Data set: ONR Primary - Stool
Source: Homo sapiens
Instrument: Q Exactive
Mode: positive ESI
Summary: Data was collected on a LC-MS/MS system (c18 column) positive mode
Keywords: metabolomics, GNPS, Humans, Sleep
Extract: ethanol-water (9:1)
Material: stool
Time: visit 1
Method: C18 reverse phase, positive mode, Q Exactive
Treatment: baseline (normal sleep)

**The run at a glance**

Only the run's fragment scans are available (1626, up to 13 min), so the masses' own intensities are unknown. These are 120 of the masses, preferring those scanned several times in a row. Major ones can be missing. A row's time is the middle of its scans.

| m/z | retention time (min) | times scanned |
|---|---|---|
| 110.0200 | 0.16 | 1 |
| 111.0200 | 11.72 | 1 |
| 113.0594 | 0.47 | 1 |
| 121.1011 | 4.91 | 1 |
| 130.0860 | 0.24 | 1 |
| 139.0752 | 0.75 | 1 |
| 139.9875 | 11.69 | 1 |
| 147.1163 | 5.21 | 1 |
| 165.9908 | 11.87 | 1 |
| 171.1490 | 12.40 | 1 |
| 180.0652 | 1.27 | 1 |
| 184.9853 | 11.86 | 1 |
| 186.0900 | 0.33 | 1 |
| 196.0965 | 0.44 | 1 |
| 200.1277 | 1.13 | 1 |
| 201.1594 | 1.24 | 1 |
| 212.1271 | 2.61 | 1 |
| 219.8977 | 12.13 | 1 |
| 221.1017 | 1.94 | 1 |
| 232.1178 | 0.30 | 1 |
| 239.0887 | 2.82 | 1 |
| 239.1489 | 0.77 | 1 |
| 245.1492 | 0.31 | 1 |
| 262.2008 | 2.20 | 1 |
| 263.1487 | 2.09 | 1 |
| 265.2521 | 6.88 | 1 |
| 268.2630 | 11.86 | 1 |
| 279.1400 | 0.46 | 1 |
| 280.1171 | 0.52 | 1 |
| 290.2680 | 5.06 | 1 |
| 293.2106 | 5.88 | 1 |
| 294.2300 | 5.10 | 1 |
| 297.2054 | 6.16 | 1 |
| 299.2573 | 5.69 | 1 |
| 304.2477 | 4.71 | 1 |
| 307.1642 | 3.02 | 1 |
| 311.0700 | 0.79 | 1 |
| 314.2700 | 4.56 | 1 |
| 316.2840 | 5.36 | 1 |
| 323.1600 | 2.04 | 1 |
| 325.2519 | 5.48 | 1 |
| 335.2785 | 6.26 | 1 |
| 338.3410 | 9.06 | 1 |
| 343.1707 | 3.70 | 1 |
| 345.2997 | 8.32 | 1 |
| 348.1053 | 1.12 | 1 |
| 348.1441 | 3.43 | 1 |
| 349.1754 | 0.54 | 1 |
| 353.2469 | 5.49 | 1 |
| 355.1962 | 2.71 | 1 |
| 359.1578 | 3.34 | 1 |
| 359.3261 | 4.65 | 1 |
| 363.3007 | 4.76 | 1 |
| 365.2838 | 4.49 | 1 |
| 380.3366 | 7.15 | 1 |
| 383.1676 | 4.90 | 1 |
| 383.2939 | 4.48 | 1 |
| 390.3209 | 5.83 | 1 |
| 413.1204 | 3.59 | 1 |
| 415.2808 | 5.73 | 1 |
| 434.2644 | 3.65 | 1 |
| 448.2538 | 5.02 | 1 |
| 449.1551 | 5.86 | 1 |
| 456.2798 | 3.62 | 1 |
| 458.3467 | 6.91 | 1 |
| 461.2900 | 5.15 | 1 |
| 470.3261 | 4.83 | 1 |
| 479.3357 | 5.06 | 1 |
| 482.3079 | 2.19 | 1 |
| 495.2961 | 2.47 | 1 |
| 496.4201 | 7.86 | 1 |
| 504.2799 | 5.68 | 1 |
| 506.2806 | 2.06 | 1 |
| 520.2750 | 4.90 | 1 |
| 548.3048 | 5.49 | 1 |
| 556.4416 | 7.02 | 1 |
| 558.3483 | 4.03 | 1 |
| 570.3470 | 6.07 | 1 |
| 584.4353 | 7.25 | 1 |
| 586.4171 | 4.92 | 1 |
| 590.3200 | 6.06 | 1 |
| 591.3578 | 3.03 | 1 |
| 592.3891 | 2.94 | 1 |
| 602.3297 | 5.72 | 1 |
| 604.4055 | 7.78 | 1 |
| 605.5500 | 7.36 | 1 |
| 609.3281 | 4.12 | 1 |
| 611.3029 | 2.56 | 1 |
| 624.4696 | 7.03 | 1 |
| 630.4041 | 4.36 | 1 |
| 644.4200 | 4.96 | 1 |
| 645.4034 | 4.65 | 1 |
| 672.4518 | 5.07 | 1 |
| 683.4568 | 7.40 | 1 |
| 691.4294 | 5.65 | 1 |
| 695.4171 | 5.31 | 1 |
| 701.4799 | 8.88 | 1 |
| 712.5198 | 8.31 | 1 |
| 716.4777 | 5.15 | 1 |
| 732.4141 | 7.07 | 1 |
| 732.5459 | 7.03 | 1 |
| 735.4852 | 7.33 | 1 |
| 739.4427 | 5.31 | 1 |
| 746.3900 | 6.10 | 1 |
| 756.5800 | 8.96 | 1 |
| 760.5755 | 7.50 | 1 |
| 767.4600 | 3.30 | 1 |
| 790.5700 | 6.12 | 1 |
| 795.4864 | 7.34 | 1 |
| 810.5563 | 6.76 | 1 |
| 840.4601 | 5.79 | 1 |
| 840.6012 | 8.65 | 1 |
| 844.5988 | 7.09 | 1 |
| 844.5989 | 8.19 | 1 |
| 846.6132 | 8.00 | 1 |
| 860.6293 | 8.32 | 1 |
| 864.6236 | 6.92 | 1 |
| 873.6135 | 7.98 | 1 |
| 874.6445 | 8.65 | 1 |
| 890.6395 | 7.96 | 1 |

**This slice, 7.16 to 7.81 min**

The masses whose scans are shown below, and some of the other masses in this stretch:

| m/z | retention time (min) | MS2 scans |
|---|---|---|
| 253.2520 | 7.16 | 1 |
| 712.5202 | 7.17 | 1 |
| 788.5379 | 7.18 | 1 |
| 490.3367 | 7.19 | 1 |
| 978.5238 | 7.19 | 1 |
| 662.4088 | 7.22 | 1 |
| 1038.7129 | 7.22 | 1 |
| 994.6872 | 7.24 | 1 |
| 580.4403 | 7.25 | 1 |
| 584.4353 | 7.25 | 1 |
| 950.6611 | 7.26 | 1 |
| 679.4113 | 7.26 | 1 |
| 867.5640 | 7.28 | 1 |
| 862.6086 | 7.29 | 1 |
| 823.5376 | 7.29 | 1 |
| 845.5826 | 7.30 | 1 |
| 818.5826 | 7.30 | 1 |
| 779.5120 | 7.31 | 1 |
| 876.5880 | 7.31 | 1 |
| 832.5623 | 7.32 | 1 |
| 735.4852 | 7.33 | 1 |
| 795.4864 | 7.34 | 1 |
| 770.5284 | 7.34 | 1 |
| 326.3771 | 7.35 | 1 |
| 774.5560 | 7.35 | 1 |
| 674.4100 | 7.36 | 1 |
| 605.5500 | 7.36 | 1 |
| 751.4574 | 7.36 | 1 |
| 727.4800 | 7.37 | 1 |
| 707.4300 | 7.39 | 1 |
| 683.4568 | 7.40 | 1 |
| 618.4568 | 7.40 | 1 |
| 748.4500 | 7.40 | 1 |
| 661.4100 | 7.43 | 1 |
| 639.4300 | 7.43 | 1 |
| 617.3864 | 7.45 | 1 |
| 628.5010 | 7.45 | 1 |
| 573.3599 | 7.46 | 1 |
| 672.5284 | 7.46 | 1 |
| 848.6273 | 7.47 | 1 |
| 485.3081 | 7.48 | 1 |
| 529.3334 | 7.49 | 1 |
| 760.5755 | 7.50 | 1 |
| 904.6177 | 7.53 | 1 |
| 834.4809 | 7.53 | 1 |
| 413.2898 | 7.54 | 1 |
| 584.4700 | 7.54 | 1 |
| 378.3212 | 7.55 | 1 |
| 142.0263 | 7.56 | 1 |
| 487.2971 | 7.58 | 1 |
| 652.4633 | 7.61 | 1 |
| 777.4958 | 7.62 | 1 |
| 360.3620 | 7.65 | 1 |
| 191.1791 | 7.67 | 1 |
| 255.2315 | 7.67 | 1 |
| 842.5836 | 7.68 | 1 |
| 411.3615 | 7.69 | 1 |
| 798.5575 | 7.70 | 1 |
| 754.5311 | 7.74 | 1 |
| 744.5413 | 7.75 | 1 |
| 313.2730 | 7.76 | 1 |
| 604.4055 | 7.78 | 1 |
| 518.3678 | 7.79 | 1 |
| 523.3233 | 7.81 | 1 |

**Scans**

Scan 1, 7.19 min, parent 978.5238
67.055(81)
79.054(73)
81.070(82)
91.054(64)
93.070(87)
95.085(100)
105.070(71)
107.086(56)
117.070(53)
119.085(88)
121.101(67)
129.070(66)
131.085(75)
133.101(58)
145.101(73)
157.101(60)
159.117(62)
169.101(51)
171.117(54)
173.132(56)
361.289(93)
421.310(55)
Ion formula probably C47H80NO20+. Estimated probability 0.61.
Fragment ions: 67.055 = C5H7+; 79.054 = C6H7+; 81.070 = C6H9+; 91.054 = C7H7+; 93.070 = C7H9+; 95.085 = C7H11+; 105.070 = C8H9+; 107.086 = C8H11+; 117.070 = C9H9+; 119.085 = C9H11+; 121.101 = C9H13+; 129.070 = C10H9+; 131.085 = C10H11+; 145.101 = C11H13+; 157.101 = C12H13+; 159.117 = C12H15+; 169.101 = C13H13+; 171.117 = C13H15+; 173.132 = C13H17+; 361.289 = C27H37+; 421.310 = C29H41O2+

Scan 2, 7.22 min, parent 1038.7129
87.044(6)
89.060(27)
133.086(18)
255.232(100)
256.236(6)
Small ions: 89.060 C4H9O2+, 87.044 C4H7O2+.

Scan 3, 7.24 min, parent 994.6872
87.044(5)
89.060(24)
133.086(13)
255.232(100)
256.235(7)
[M+NH4]+ of C48H96O19; a weak lead is CCCCCCCCCCCCCC(=O)OCCOCCOCCOCCOCCOCCOCCOCCOCCOCCOCCOCCOCCOCCOCCOCCOCCO or something close to it. Estimated probability 0.69.
Fragment ions: 87.044 = C4H7O2+; 89.060 = C4H9O2+; 255.232 = C16H31O2+

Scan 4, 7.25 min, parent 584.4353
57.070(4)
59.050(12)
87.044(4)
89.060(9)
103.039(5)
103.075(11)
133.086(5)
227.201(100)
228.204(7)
Likely CCCCCCCCCCCC(=O)OCCOCCOCCOCCOCCOCCOCCOCCOC or a close isomer (C29H58O10, [M+NH4]+). Estimated probability 0.71.
Fragment ions: 57.070 = C4H9+; 59.050 = C3H7O+; 87.044 = C4H7O2+; 89.060 = C4H9O2+; 103.039 = C4H7O3+; 103.075 = C5H11O2+; 227.201 = C14H27O2+

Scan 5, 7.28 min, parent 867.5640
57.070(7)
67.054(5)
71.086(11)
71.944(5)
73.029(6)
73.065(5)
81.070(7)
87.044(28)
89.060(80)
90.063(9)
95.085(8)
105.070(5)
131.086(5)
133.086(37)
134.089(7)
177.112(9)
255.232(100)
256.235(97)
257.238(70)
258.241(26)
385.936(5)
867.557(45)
Likely CCCCCCCCCCCCCC(=O)OCCOCCOCCOCCOCCOCCOCCOCCOCCOCCOCCOCCOCCOCCO or a close isomer (C42H84O16, [M+Na]+). This ion alone may not settle the call. Estimated probability 0.73.
Fragment ions: 57.070 = C4H9+; 67.054 = C5H7+; 71.086 = C5H11+; 73.029 = C3H5O2+; 73.065 = C4H9O+; 81.070 = C6H9+; 87.044 = C4H7O2+; 89.060 = C4H9O2+; 95.085 = C7H11+; 105.070 = C8H9+; 131.086 = C10H11+; 177.112 = C8H17O4+; 255.232 = C16H31O2+; 867.557 = C42H84NaO16+ (precursor)

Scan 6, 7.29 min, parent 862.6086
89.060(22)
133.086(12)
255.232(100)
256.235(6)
Elutes with scan 5, and the two masses fit one molecule, C42H84O16, as [M+Na]+ there and [M+NH4]+ here. Likely CCCCCCCCCCCCCC(=O)OCCOCCOCCOCCOCCOCCOCCOCCOCCOCCOCCOCCOCCOCCO or a close isomer (C42H84O16, [M+NH4]+). Estimated probability 0.77. Likely class: Fatty Acyls.
Fragment ions: 89.060 = C4H9O2+; 255.232 = C16H31O2+

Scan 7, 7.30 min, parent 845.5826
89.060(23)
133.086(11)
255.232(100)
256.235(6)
Appears at about the same time as scan 5, and together they fit one molecule, C42H84O16, as [M+Na]+ there and [M+H]+ here. [M+H]+ of C42H84O16; a weak lead is CCCCCCCCCCCCCC(=O)OCCOCCOCCOCCOCCOCCOCCOCCOCCOCCOCCOCCOCCOCCO or something close to it. Estimated probability 0.60.
Fragment ions: 89.060 = C4H9O2+; 255.232 = C16H31O2+

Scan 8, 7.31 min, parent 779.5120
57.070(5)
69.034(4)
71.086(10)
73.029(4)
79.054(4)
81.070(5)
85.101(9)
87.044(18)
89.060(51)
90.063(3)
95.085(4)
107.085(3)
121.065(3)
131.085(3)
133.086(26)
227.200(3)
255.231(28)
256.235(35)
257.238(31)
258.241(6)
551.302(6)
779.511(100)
[M+Na]+ of C38H76O14; a weak lead is CCCCCCCCCCCCCC(=O)OCCOCCOCCOCCOCCOCCOCCOCCOCCOCCOCCOCCO or something close to it. This ion alone may not settle the call. Estimated probability 0.66.
Fragment ions: 57.070 = C4H9+; 69.034 = C4H5O+; 71.086 = C5H11+; 73.029 = C3H5O2+; 79.054 = C6H7+; 81.070 = C6H9+; 85.101 = C6H13+; 87.044 = C4H7O2+; 89.060 = C4H9O2+; 95.085 = C7H11+; 107.085 = C8H11+; 121.065 = C8H9O+; 131.085 = C10H11+; 227.200 = C14H27O2+; 255.231 = C16H31O2+; 551.302 = C24H48NaO12+; 779.511 = C38H76NaO14+ (precursor)

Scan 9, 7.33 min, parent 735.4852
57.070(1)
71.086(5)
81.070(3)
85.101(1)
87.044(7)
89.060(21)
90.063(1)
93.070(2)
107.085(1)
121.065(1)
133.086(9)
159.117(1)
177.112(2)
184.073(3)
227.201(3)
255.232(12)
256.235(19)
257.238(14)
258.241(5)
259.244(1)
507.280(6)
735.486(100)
[M+Na]+ of C36H72O13; a weak lead is CCCCCCCCCCCCCC(=O)OCCOCCOCCOCCOCCOCCOCCOCCOCCOCCOCCO or something close to it. Estimated probability 0.62. Likely class: Fatty Acyls. This ion alone may not settle the call.
Fragment ions: 57.070 = C4H9+; 71.086 = C5H11+; 81.070 = C6H9+; 85.101 = C6H13+; 87.044 = C4H7O2+; 89.060 = C4H9O2+; 93.070 = C7H9+; 107.085 = C8H11+; 121.065 = C8H9O+; 159.117 = C12H15+; 177.112 = C8H17O4+; 227.201 = C14H27O2+; 255.232 = C16H31O2+; 735.486 = C36H72NaO13+ (precursor)

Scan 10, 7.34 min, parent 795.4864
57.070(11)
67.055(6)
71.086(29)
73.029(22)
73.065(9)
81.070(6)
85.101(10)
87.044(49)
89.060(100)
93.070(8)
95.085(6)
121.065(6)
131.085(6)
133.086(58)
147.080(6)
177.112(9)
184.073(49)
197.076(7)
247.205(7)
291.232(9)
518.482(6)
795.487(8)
Appears at about the same time as scan 8, and together they fit one molecule, C38H76O14, as [M+Na]+ there and [M+K]+ here. Going by this scan only: Small ions: 131.085 C10H11+, 121.065 C8H9O+, 95.085 C7H11+, 93.070 C7H9+, 89.060 C4H9O2+, 87.044 C4H7O2+, 85.101 C6H13+, 81.070 C6H9+, 73.065 C4H9O+, 73.029 C3H5O2+, 71.086 C5H11+, 67.055 C5H7+.

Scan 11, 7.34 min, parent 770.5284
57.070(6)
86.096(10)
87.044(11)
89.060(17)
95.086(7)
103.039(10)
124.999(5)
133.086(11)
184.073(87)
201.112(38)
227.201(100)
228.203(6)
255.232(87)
Small ions: 103.039 C4H7O3+, 95.086 C7H11+, 89.060 C4H9O2+, 87.044 C4H7O2+, 86.096 C5H12N+.

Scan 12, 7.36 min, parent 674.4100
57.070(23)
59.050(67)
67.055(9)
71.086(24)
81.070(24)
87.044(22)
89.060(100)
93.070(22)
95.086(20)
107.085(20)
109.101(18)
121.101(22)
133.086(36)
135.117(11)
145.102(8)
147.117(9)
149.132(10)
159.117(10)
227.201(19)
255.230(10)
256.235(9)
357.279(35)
Ion formula probably C34H60NO12+. Estimated probability 0.59.
Fragment ions: 57.070 = C4H9+; 59.050 = C3H7O+; 67.055 = C5H7+; 71.086 = C5H11+; 81.070 = C6H9+; 87.044 = C4H7O2+; 89.060 = C4H9O2+; 93.070 = C7H9+; 95.086 = C7H11+; 107.085 = C8H11+; 109.101 = C8H13+; 121.101 = C9H13+; 135.117 = C10H15+; 145.102 = C11H13+; 147.117 = C11H15+; 149.132 = C11H17+; 159.117 = C12H15+; 227.201 = C14H27O2+; 357.279 = C24H37O2+

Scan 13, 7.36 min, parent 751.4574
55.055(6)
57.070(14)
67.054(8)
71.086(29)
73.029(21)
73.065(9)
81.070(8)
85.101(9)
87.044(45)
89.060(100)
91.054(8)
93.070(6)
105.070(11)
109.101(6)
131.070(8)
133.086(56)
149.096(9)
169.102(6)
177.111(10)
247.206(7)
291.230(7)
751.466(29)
Comes out with scan 9, and the two masses fit one molecule, C36H72O13, as [M+Na]+ there and [M+K]+ here. Going by this scan only: Small ions: 149.096 C10H13O+, 131.070 C6H11O3+, 109.101 C8H13+, 105.070 C8H9+, 93.070 C7H9+, 91.054 C7H7+, 89.060 C4H9O2+, 87.044 C4H7O2+, 85.101 C6H13+, 81.070 C6H9+, 73.065 C4H9O+, 73.029 C3H5O2+, 71.086 C5H11+, 67.054 C5H7+, 57.070 C4H9+.

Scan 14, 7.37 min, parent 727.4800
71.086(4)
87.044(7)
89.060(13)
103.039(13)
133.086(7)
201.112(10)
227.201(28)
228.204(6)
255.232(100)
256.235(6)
Ion formula probably C36H71O14+. Estimated probability 0.89.
Fragment ions: 71.086 = C5H11+; 87.044 = C4H7O2+; 89.060 = C4H9O2+; 103.039 = C4H7O3+; 201.112 = C10H17O4+; 227.201 = C14H27O2+; 255.232 = C16H31O2+

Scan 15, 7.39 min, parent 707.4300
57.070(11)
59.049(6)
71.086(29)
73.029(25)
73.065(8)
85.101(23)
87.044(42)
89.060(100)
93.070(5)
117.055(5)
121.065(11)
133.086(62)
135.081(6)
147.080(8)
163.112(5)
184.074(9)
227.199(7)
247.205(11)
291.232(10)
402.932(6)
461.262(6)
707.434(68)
Small ions: 121.065 C8H9O+, 117.055 C5H9O3+, 93.070 C7H9+, 89.060 C4H9O2+, 87.044 C4H7O2+, 85.101 C6H13+, 73.065 C4H9O+, 73.029 C3H5O2+, 71.086 C5H11+, 59.049 C3H7O+, 57.070 C4H9+.

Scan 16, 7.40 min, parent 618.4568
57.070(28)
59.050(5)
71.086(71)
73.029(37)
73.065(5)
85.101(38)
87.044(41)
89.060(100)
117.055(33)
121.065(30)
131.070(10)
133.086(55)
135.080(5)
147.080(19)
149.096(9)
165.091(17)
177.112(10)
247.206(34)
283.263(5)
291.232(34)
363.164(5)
Ion formula probably C33H64NO9+. Estimated probability 0.60.
Fragment ions: 57.070 = C4H9+; 59.050 = C3H7O+; 71.086 = C5H11+; 73.029 = C3H5O2+; 73.065 = C4H9O+; 85.101 = C6H13+; 87.044 = C4H7O2+; 117.055 = C5H9O3+; 121.065 = C8H9O+; 131.070 = C6H11O3+; 135.080 = C9H11O+; 147.080 = C10H11O+; 149.096 = C10H13O+; 165.091 = C10H13O2+; 247.206 = C17H27O+; 283.263 = C18H35O2+; 291.232 = C19H31O2+; 363.164 = C16H27O9+

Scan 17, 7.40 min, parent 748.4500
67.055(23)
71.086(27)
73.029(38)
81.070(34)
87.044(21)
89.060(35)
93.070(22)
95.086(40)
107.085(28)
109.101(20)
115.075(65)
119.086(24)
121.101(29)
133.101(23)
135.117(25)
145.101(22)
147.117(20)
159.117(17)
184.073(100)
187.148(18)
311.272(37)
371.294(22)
Small ions: 159.117 C12H15+, 147.117 C11H15+, 145.101 C11H13+, 135.117 C10H15+, 121.101 C9H13+, 119.086 C9H11+, 115.075 C6H11O2+, 109.101 C8H13+, 107.085 C8H11+, 95.086 C7H11+, 93.070 C7H9+, 89.060 C4H9O2+, 87.044 C4H7O2+, 81.070 C6H9+, 73.029 C3H5O2+, 71.086 C5H11+, 67.055 C5H7+.

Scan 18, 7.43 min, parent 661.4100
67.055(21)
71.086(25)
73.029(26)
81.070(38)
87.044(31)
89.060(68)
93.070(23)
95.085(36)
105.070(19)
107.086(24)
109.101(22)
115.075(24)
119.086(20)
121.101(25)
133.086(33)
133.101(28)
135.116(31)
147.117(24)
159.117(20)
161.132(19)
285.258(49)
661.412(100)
Small ions: 161.132 C12H17+, 159.117 C12H15+, 147.117 C11H15+, 135.116 C10H15+, 121.101 C9H13+, 119.086 C9H11+, 115.075 C6H11O2+, 109.101 C8H13+, 107.086 C8H11+, 105.070 C8H9+, 95.085 C7H11+, 93.070 C7H9+, 89.060 C4H9O2+, 87.044 C4H7O2+, 81.070 C6H9+, 73.029 C3H5O2+, 71.086 C5H11+, 67.055 C5H7+.

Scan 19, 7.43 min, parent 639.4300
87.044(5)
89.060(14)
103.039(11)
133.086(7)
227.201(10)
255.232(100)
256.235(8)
Ion formula probably C32H63O12+. Estimated probability 0.54.
Chance of each structure for C32H62O12 [M+H]+: CCCCCCCCCCCCCC(=O)OCCOCCOCCOCCOCCOCCOCCOCCOCC(=O)O (in silico) 15%; not listed 85%
Fragment ions: 87.044 = C4H7O2+; 89.060 = C4H9O2+; 103.039 = C4H7O3+; 227.201 = C14H27O2+; 255.232 = C16H31O2+

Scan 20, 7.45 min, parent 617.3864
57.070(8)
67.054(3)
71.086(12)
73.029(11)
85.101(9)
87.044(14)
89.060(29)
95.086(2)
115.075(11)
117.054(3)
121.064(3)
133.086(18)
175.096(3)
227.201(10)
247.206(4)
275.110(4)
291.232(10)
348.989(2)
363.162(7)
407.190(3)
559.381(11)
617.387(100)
Likely formula C30H58O11 ([M+Na]+, ion C30H58NaO11+). Estimated probability 0.80.
Chance of each structure for C30H58O11 [M+Na]+: CCCCCCCCCCCCCC(=O)OCCOCCOCCOCCOCCOCCOCCOCC(=O)O (in silico) 15%; CCCCCCCCCCC=COCCOCCOCCOCCOCCOCCOCCOCCOCC(=O)O (in silico) 3%; not listed 82%
Fragment ions: 57.070 = C4H9+; 67.054 = C5H7+; 71.086 = C5H11+; 73.029 = C3H5O2+; 85.101 = C6H13+; 87.044 = C4H7O2+; 89.060 = C4H9O2+; 95.086 = C7H11+; 115.075 = C6H11O2+; 117.054 = C5H9O3+; 121.064 = C8H9O+; 175.096 = C8H15O4+; 227.201 = C14H27O2+; 247.206 = C17H27O+; 275.110 = C10H20NaO7+; 291.232 = C19H31O2+; 363.162 = C14H28NaO9+; 407.190 = C18H31O10+; 559.381 = C28H56NaO9+ (C2H2O2 lost); 617.387 = C30H58NaO11+ (precursor)

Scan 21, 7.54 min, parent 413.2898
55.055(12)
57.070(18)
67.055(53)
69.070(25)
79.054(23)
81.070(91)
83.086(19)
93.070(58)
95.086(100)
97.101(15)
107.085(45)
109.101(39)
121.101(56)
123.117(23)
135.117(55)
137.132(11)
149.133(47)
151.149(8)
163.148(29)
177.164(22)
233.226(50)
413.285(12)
Ion formula probably C23H41O6+. Estimated probability 0.64.
Chance of each structure for C23H40O6 [M+H]+: 2,4-diacetyloxyheptadec-16-enyl acetate, C=CCCCCCCCCCCCC(CC(COC(C)=O)OC(C)=O)OC(C)=O 22%; not listed 78%
Fragment ions: 55.055 = C4H7+; 57.070 = C4H9+; 67.055 = C5H7+; 69.070 = C5H9+; 79.054 = C6H7+; 81.070 = C6H9+; 83.086 = C6H11+; 93.070 = C7H9+; 95.086 = C7H11+; 97.101 = C7H13+; 107.085 = C8H11+; 109.101 = C8H13+; 121.101 = C9H13+; 123.117 = C9H15+; 135.117 = C10H15+; 137.132 = C10H17+; 149.133 = C11H17+; 151.149 = C11H19+; 163.148 = C12H19+; 177.164 = C13H21+; 233.226 = C17H29+; 413.285 = C23H41O6+ (precursor)

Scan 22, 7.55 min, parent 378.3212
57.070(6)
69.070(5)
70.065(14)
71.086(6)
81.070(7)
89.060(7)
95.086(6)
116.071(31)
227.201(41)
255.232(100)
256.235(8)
The ion is C20H44NO5+. Much of the strong signal is not assigned to this ion.

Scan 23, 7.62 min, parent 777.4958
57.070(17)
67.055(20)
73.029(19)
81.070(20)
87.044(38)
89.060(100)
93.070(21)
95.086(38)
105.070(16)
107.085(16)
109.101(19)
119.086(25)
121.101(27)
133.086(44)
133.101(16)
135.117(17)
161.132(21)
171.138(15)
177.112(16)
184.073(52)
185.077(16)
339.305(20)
Small ions: 171.138 C10H19O2+, 161.132 C12H17+, 135.117 C10H15+, 121.101 C9H13+, 119.086 C9H11+, 109.101 C8H13+, 107.085 C8H11+, 105.070 C8H9+, 95.086 C7H11+, 93.070 C7H9+, 89.060 C4H9O2+, 87.044 C4H7O2+, 81.070 C6H9+, 73.029 C3H5O2+, 67.055 C5H7+, 57.070 C4H9+.

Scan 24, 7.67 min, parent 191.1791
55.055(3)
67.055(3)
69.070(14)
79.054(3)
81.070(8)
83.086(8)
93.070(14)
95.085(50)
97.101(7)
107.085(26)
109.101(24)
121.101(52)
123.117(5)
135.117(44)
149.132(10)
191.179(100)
The ion is C14H23+. Estimated probability 1.00.
Fragment ions: 55.055 = C4H7+; 67.055 = C5H7+; 69.070 = C5H9+; 79.054 = C6H7+; 81.070 = C6H9+; 83.086 = C6H11+; 93.070 = C7H9+ (C7H14 lost); 95.085 = C7H11+ (C7H12 lost); 97.101 = C7H13+ (C7H10 lost); 107.085 = C8H11+ (C6H12 lost); 109.101 = C8H13+ (C6H10 lost); 121.101 = C9H13+ (C5H10 lost); 123.117 = C9H15+ (C5H8 lost); 135.117 = C10H15+ (C4H8 lost); 149.132 = C11H17+ (C3H6 lost); 191.179 = C14H23+ (precursor)

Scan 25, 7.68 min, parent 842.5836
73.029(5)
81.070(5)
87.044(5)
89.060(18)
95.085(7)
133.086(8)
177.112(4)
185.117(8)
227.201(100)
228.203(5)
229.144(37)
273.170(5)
Likely formula C42H80O15 ([M+NH4]+, ion C42H84NO15+). Estimated probability 0.78.
Chance of each structure for C42H80O15 [M+NH4]+: CCCCCCCCCCCC(=O)OCCOCCOCCOCCOCCOCCOCCOCCOCCOCCOC(=O)CCCCCCCCC(=O)O (in silico) 18%; not listed 82%
Fragment ions: 73.029 = C3H5O2+; 81.070 = C6H9+; 87.044 = C4H7O2+; 89.060 = C4H9O2+; 95.085 = C7H11+; 177.112 = C8H17O4+; 185.117 = C10H17O3+; 227.201 = C14H27O2+; 229.144 = C12H21O4+; 273.170 = C14H25O5+

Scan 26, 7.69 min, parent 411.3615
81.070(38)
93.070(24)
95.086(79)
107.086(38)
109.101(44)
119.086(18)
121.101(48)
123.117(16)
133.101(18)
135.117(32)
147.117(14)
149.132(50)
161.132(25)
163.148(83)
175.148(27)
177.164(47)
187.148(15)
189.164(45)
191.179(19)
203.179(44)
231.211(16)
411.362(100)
The ion is C29H47O+. Estimated probability 1.00. Likely class: Prenol lipids.
Fragment ions: 81.070 = C6H9+; 93.070 = C7H9+; 95.086 = C7H11+; 107.086 = C8H11+; 109.101 = C8H13+; 119.086 = C9H11+; 121.101 = C9H13+; 123.117 = C9H15+; 135.117 = C10H15+; 147.117 = C11H15+; 149.132 = C11H17+; 161.132 = C12H17+; 163.148 = C12H19+; 175.148 = C13H19+; 177.164 = C13H21+; 187.148 = C14H19+; 189.164 = C14H21+; 191.179 = C14H23+; 203.179 = C15H23+; 231.211 = C17H27+; 411.362 = C29H47O+ (precursor)

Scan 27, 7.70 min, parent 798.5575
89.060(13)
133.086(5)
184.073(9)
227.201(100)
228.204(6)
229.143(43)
Likely formula C40H76O14 ([M+NH4]+, ion C40H80NO14+). Estimated probability 0.83.
Chance of each structure for C40H76O14 [M+NH4]+: CCCCCCCCCCCC(=O)OCCOCCOCCOCCOCCOCCOCCOCCOCCOC(=O)CCCCCCCCC(=O)O (in silico) 15%; not listed 85%
Fragment ions: 89.060 = C4H9O2+; 227.201 = C14H27O2+; 229.143 = C12H21O4+

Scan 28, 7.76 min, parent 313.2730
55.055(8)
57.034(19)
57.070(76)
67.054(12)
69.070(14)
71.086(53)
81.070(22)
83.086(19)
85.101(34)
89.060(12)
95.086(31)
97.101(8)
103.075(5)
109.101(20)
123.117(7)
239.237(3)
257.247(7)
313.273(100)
The ion is C19H37O3+. Estimated probability 1.00. Likely class: Glycerolipids.
Fragment ions: 55.055 = C4H7+; 57.034 = C3H5O+; 57.070 = C4H9+; 67.054 = C5H7+; 69.070 = C5H9+; 71.086 = C5H11+; 81.070 = C6H9+; 83.086 = C6H11+; 85.101 = C6H13+; 95.086 = C7H11+; 97.101 = C7H13+; 103.075 = C5H11O2+; 109.101 = C8H13+; 123.117 = C9H15+; 239.237 = C16H31O+ (C3H6O2 lost); 257.247 = C16H33O2+ (C3H4O lost); 313.273 = C19H37O3+ (precursor)

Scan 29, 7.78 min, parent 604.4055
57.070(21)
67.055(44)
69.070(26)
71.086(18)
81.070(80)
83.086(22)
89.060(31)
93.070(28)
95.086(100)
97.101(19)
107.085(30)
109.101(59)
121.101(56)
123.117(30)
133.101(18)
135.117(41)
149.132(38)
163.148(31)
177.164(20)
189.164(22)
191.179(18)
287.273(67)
Ion formula probably C31H58NO10+. Estimated probability 0.56.
Fragment ions: 57.070 = C4H9+; 67.055 = C5H7+; 69.070 = C5H9+; 71.086 = C5H11+; 81.070 = C6H9+; 83.086 = C6H11+; 89.060 = C4H9O2+; 93.070 = C7H9+; 95.086 = C7H11+; 97.101 = C7H13+; 107.085 = C8H11+; 109.101 = C8H13+; 121.101 = C9H13+; 123.117 = C9H15+; 135.117 = C10H15+; 149.132 = C11H17+; 163.148 = C12H19+; 177.164 = C13H21+; 189.164 = C14H21+; 191.179 = C14H23+; 287.273 = C21H35+

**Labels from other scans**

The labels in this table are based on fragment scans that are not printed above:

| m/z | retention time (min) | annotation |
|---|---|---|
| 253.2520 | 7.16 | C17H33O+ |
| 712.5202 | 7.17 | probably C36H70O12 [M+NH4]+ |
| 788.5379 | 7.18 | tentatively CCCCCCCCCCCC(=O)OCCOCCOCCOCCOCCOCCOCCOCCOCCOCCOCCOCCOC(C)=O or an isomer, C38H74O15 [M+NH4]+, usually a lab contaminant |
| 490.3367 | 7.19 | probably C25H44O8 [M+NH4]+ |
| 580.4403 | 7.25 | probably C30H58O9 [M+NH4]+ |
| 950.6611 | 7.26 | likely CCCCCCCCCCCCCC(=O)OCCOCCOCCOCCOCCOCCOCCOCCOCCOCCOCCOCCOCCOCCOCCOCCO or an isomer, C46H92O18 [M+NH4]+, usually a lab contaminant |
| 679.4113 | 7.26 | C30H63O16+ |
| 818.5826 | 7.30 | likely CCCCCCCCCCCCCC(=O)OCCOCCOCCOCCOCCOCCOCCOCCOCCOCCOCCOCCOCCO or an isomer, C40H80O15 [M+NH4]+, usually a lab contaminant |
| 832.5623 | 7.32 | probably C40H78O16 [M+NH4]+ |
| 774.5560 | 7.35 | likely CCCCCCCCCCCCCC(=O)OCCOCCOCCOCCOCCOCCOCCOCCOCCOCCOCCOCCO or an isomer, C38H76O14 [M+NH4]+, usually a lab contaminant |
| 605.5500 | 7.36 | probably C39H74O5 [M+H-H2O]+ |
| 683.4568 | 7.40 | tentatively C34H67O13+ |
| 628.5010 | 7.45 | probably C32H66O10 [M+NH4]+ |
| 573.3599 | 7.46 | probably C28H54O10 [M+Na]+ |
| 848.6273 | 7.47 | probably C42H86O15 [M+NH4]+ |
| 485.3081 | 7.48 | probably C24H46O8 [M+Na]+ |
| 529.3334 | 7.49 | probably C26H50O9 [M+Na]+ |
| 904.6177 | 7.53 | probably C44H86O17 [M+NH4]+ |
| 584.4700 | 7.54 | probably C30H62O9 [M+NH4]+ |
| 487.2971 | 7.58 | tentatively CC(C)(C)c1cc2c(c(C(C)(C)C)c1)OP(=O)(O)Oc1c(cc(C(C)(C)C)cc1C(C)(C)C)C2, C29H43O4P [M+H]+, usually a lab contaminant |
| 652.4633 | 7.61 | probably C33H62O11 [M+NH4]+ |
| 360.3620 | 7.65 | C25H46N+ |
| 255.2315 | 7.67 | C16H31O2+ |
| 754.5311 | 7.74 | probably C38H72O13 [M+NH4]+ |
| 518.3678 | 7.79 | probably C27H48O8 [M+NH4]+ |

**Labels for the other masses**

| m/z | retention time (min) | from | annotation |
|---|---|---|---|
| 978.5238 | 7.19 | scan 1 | tentatively C47H80NO20+ |
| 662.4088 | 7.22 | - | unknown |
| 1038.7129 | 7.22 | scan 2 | unknown |
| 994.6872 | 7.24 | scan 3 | tentatively CCCCCCCCCCCCCC(=O)OCCOCCOCCOCCOCCOCCOCCOCCOCCOCCOCCOCCOCCOCCOCCOCCOCCO or an isomer, C48H96O19 [M+NH4]+, usually a lab contaminant |
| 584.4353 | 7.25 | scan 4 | likely CCCCCCCCCCCC(=O)OCCOCCOCCOCCOCCOCCOCCOCCOC or an isomer, C29H58O10 [M+NH4]+, usually a lab contaminant |
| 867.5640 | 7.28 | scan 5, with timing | probably [M+Na]+ of the molecule that gives 862.6086 (C42H84O16), usually a lab contaminant |
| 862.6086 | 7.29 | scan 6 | likely CCCCCCCCCCCCCC(=O)OCCOCCOCCOCCOCCOCCOCCOCCOCCOCCOCCOCCOCCOCCO or an isomer, C42H84O16 [M+NH4]+, usually a lab contaminant |
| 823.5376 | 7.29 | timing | probably [M+Na]+ of the molecule that gives 818.5826 (C40H80O15), usually a lab contaminant |
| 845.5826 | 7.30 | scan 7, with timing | probably [M+H]+ of the molecule that gives 862.6086 (C42H84O16), usually a lab contaminant |
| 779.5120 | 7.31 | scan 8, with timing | probably [M+Na]+ of the molecule that gives 774.5560 (C38H76O14), usually a lab contaminant |
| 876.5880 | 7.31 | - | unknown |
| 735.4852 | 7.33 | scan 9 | tentatively CCCCCCCCCCCCCC(=O)OCCOCCOCCOCCOCCOCCOCCOCCOCCOCCOCCO or an isomer, C36H72O13 [M+Na]+, usually a lab contaminant |
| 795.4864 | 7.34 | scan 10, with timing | probably [M+K]+ of the molecule that gives 774.5560 (C38H76O14), usually a lab contaminant |
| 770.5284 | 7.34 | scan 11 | unknown |
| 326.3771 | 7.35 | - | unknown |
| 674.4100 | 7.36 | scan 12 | tentatively C34H60NO12+ |
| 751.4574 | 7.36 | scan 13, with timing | probably [M+K]+ of the molecule that gives 735.4852 (C36H72O13), usually a lab contaminant |
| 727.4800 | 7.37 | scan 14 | tentatively C36H71O14+ |
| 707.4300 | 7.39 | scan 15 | unknown |
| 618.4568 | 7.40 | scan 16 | tentatively C33H64NO9+ |
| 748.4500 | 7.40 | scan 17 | unknown |
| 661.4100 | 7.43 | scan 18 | unknown |
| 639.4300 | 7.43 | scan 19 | tentatively C32H63O12+ |
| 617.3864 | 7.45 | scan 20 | probably C30H58O11 [M+Na]+ |
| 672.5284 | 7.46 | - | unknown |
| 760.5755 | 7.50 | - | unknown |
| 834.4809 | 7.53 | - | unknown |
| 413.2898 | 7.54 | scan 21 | tentatively C23H41O6+ |
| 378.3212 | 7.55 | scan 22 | probably C20H44NO5+ (the spectrum may be mixed) |
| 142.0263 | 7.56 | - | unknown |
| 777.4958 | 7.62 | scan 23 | unknown |
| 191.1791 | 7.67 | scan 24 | C14H23+ |
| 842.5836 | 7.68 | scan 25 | probably C42H80O15 [M+NH4]+ |
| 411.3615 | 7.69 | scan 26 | C29H47O+ |
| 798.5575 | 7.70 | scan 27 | probably C40H76O14 [M+NH4]+ |
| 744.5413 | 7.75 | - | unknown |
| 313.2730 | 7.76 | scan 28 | C19H37O3+ |
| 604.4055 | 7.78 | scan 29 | tentatively C31H58NO10+ |
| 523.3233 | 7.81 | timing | probably [M+Na]+ of the molecule that gives 518.3678 (C27H48O8) |

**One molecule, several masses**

- At 7.29 min, 3 masses probably come from one molecule, likely CCCCCCCCCCCCCC(=O)OCCOCCOCCOCCOCCOCCOCCOCCOCCOCCOCCOCCOCCOCCO or an isomer (C42H84O16), usually a lab contaminant: 862.6086 [M+NH4]+, 845.5826 [M+H]+ and 867.5640 [M+Na]+.
- At 7.30 min, 2 masses probably come from one molecule, likely CCCCCCCCCCCCCC(=O)OCCOCCOCCOCCOCCOCCOCCOCCOCCOCCOCCOCCOCCO or an isomer (C40H80O15), usually a lab contaminant: 818.5826 [M+NH4]+ and 823.5376 [M+Na]+.
- At 7.33 min, 2 masses probably come from one molecule, tentatively CCCCCCCCCCCCCC(=O)OCCOCCOCCOCCOCCOCCOCCOCCOCCOCCOCCO or an isomer (C36H72O13), usually a lab contaminant: 735.4852 [M+Na]+ and 751.4574 [M+K]+.
- At 7.35 min, 3 masses probably come from one molecule, likely CCCCCCCCCCCCCC(=O)OCCOCCOCCOCCOCCOCCOCCOCCOCCOCCOCCOCCO or an isomer (C38H76O14), usually a lab contaminant: 774.5560 [M+NH4]+, 779.5120 [M+Na]+ and 795.4864 [M+K]+.
- At 7.79 min, 2 masses probably come from one molecule, C27H48O8: 518.3678 [M+NH4]+ and 523.3233 [M+Na]+.